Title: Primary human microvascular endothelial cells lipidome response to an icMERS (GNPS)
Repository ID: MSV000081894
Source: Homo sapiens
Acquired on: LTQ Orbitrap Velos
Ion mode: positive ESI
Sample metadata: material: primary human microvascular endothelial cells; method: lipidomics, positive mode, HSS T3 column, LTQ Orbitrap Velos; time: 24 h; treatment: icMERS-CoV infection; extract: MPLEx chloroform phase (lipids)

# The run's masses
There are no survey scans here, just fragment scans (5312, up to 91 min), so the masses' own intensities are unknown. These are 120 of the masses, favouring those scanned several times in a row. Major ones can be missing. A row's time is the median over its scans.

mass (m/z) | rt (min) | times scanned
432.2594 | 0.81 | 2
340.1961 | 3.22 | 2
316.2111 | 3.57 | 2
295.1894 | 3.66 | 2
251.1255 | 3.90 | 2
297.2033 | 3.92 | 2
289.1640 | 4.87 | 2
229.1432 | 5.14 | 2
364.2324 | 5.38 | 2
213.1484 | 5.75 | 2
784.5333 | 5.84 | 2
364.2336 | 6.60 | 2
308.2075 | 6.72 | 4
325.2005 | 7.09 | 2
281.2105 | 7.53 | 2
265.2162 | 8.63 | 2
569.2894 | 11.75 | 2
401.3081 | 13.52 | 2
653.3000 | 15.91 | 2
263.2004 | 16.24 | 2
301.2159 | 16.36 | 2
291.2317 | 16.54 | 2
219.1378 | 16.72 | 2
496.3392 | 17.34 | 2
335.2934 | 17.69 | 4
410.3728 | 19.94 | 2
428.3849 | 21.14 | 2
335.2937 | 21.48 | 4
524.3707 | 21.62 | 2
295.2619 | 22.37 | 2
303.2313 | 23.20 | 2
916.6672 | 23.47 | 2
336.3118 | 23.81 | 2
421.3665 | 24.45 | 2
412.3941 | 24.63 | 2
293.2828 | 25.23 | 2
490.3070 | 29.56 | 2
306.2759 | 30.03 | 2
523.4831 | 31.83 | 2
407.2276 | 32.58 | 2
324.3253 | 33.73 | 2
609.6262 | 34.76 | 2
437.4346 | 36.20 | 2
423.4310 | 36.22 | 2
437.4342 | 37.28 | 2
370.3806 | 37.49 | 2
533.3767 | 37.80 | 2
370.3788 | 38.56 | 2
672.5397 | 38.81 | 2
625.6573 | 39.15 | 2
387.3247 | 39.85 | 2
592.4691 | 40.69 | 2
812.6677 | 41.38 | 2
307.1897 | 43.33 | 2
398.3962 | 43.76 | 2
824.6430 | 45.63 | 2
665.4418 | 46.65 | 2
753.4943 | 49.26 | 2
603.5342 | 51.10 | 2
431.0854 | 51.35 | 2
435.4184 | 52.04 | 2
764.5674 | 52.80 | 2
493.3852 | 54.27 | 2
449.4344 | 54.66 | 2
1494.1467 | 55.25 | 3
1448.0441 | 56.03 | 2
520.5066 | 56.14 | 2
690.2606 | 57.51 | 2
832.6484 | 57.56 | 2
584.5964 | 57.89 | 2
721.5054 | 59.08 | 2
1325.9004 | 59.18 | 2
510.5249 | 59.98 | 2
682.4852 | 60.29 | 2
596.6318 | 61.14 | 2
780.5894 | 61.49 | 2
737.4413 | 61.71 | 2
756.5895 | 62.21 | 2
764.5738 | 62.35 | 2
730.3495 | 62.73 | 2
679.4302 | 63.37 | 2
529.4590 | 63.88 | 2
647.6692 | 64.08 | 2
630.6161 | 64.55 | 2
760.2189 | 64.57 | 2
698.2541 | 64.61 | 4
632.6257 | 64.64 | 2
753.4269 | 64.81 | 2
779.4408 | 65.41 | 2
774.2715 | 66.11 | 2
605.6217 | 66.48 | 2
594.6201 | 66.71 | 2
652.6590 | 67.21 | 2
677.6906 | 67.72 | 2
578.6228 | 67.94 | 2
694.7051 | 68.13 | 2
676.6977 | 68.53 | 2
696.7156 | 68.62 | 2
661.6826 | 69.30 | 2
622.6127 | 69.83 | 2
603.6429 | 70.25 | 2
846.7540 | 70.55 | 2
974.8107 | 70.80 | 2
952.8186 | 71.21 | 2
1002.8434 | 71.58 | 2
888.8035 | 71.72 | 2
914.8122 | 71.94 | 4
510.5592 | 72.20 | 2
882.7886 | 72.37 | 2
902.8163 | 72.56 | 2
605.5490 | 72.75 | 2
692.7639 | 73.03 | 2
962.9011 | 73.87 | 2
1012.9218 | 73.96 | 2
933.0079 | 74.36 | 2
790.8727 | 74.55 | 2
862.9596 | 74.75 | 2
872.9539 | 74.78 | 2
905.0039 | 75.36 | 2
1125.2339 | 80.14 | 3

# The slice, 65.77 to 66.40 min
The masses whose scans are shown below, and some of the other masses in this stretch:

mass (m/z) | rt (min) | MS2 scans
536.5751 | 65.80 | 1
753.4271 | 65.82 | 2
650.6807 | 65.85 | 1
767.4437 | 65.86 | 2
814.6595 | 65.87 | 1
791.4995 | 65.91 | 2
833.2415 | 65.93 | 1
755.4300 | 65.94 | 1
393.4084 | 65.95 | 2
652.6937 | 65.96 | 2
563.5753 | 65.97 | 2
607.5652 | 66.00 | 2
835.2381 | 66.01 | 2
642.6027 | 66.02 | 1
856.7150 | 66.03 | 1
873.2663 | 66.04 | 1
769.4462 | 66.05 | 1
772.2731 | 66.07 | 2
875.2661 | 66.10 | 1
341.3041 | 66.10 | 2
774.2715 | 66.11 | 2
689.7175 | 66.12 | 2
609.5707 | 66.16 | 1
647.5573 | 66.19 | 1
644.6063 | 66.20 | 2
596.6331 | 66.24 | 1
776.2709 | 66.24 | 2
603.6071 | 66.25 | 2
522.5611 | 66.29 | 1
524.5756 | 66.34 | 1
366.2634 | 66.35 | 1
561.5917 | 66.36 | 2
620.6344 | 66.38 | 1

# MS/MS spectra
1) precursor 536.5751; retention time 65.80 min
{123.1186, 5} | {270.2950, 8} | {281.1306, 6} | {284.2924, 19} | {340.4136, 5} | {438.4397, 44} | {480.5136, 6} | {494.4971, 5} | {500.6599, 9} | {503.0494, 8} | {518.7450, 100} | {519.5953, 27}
Ion formula C36H74NO+; adduct and structure open. This scan alone may not settle the call.

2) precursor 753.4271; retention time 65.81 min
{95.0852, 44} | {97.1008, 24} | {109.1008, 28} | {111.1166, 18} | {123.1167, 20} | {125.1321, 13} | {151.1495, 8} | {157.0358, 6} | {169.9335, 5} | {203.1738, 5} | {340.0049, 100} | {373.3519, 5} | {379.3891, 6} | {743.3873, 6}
Low-mass fragments fit 123.1167 C9H15+, 111.1166 C8H15+, 109.1008 C8H13+, 97.1008 C7H13+, 95.0852 C7H11+. Formula: undetermined. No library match.

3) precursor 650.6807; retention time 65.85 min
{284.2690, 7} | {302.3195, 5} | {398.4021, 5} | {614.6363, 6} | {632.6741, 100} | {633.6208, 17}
Likely inorganic or metal-containing ion. This scan alone may not settle the call. Estimated probability 0.78.

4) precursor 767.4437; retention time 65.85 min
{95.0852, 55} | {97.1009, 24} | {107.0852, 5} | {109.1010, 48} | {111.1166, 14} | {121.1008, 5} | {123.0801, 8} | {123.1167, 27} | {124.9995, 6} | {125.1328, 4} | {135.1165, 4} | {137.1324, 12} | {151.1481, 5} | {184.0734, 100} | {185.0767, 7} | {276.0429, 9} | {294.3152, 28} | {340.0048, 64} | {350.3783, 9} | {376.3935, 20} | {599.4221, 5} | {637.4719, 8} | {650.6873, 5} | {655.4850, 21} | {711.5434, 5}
Low-mass fragments fit 123.1167 C9H15+, 111.1166 C8H15+, 109.1010 C8H13+, 97.1009 C7H13+, 95.0852 C7H11+. Formula: undetermined. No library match.

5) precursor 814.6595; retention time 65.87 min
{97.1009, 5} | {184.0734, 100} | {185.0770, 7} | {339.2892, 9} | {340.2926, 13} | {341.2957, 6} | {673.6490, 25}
Tentatively the lipid PE O-42:3 (C47H90NO7P, [M+H]+). The selected precursor is its M+2 isotope peak. Estimated probability 0.54.

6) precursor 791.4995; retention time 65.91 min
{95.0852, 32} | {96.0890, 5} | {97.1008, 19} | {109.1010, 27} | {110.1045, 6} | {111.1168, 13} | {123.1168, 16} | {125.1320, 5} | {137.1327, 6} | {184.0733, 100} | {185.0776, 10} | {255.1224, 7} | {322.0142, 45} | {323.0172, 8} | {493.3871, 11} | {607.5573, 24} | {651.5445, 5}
Low-mass fragments fit 123.1168 C9H15+, 111.1168 C8H15+, 109.1010 C8H13+, 97.1008 C7H13+, 95.0852 C7H11+. Formula: undetermined. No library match.

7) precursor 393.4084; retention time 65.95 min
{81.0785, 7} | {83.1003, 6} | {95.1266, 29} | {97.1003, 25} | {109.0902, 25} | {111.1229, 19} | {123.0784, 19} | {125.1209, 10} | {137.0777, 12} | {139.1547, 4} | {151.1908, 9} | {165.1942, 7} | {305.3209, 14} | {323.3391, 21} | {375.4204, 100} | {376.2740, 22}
Ion formula C27H53O+; adduct and structure open. This scan alone may not settle the call. Some main peaks are unassigned, so the spectrum may be mixed.

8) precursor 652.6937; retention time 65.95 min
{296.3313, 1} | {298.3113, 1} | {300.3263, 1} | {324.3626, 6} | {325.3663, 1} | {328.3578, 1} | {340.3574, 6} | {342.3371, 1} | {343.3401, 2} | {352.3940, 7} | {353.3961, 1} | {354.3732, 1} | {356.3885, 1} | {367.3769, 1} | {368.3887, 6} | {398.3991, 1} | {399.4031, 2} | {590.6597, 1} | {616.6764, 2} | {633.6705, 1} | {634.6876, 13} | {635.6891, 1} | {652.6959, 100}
Formula candidates: C43H90NO2+ 0.58. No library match.

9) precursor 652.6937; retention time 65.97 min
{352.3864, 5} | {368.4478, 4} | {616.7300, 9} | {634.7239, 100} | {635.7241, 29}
Likely inorganic or metal-containing ion. Estimated probability 0.65.

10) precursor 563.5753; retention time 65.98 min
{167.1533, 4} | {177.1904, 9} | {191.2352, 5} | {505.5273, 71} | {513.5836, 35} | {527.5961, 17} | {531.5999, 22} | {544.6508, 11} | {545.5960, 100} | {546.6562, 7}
Ion formula C38H75O2+; adduct and structure open. This scan alone may not settle the call. Some main peaks are unassigned, so the spectrum may be mixed.

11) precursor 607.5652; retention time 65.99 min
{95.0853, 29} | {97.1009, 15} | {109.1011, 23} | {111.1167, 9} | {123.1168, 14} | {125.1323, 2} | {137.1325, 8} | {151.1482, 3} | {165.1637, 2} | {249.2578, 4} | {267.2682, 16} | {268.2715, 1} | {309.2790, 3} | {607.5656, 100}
Ion formula C39H75O4+; adduct and structure open. Estimated probability 1.00. Likely class: Glycerolipids.

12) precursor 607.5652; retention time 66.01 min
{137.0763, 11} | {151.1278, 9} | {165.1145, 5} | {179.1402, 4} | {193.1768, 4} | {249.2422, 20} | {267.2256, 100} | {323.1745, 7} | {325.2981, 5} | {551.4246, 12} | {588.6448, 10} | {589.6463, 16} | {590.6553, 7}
Ion formula C39H75O4+; adduct and structure open. This scan alone may not settle the call.

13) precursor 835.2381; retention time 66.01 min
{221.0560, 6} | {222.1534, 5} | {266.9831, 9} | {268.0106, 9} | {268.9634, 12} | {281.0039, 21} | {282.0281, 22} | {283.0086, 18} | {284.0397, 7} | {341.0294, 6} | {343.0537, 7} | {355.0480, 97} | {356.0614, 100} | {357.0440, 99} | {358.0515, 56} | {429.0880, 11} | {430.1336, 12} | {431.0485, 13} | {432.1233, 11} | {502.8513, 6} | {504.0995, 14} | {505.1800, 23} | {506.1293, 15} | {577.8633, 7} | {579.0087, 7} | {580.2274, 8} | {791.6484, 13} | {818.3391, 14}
Tentative composition C40H44NaO18+. This scan alone may not settle the call. Estimated probability 0.62.

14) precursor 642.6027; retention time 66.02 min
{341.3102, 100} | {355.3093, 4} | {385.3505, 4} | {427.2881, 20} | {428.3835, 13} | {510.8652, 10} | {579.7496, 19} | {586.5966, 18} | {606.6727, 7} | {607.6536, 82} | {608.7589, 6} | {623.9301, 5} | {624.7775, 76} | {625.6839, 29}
Tentative composition C39H80NO5+.

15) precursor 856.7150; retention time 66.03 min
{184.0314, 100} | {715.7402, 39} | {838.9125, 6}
Likely formula C50H98NO7P ([M+H]+, ion C50H99NO7P+). This scan alone may not settle the call. Estimated probability 0.76.

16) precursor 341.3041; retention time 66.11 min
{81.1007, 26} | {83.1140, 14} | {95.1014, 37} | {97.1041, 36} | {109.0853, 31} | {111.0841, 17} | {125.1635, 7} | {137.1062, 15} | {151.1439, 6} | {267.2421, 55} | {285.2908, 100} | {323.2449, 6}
Tentative composition C21H41O3+. This scan alone may not settle the call. Some main peaks are unassigned, so the spectrum may be mixed.

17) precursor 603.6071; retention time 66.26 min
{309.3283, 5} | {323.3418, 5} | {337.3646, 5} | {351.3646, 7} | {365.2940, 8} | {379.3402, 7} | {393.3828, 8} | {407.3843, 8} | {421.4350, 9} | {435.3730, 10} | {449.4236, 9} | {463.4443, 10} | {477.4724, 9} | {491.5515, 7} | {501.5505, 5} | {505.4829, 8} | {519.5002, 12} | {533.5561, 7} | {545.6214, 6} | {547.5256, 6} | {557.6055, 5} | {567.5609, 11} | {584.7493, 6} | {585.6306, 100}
Tentative composition C41H79O2+. Another ion of the same compound would help confirm this. Some main peaks are unassigned, so the spectrum may be mixed.

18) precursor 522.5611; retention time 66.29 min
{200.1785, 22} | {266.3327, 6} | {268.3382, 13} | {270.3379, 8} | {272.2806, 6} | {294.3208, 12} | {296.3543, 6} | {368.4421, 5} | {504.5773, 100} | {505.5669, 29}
Tentative composition C35H72NO+. This scan alone may not settle the call.

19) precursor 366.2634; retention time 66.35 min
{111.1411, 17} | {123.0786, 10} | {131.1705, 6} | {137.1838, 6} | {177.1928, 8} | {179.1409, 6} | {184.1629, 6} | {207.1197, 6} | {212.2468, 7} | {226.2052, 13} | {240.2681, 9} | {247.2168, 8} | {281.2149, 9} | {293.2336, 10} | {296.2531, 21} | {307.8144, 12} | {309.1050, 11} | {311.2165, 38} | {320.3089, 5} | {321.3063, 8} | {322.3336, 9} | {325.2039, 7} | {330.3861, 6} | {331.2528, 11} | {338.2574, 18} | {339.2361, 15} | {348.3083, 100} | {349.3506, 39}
Tentative composition C21H36NO4+. Some main peaks are unassigned, so the spectrum may be mixed.

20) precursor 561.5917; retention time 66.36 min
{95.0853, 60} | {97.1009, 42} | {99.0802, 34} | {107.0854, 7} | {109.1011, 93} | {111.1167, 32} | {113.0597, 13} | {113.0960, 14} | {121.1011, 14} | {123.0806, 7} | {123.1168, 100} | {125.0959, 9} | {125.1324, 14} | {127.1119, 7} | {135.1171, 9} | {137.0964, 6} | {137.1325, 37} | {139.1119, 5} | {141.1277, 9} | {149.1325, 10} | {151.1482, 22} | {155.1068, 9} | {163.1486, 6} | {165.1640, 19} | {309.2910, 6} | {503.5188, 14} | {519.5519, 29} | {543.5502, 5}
Low-mass fragments fit 137.1325 C10H17+, 123.1168 C9H15+, 109.1011 C8H13+, 97.1009 C7H13+, 95.0853 C7H11+. Formula: undetermined. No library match.

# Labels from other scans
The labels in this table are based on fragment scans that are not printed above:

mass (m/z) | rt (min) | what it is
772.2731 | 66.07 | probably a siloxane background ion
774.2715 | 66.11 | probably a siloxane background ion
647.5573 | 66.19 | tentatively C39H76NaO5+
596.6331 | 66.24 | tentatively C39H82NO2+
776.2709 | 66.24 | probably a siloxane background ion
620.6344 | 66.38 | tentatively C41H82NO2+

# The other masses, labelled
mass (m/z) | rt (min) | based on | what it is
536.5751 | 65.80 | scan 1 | probably C36H74NO+
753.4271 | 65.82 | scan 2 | not assigned
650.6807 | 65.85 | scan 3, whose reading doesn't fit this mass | not assigned
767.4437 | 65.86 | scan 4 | not assigned
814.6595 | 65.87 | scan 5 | perhaps an isotope peak of C47H91NO7P+
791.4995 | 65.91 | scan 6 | not assigned
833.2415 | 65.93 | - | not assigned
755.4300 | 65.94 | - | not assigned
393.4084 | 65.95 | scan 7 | probably C27H53O+ (the spectrum may be mixed)
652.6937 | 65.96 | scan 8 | not assigned
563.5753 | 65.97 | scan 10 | probably C38H75O2+ (the spectrum may be mixed)
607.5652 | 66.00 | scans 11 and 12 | C39H75O4+
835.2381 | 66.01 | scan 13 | tentatively C40H44NaO18+
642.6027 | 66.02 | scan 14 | tentatively C39H80NO5+
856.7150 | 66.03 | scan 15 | probably C50H98NO7P [M+H]+
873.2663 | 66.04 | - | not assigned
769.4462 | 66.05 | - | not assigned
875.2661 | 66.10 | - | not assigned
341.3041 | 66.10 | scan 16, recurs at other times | tentatively C21H41O3+ (the spectrum may be mixed) (perhaps background, or a peak's tail)
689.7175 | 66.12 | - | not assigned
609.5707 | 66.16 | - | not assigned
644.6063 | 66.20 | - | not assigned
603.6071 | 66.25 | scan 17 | tentatively C41H79O2+ (the spectrum may be mixed)
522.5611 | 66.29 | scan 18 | tentatively C35H72NO+
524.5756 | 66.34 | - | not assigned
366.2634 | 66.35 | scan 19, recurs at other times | tentatively C21H36NO4+ (the spectrum may be mixed) (perhaps background, or a peak's tail)
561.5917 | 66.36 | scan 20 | not assigned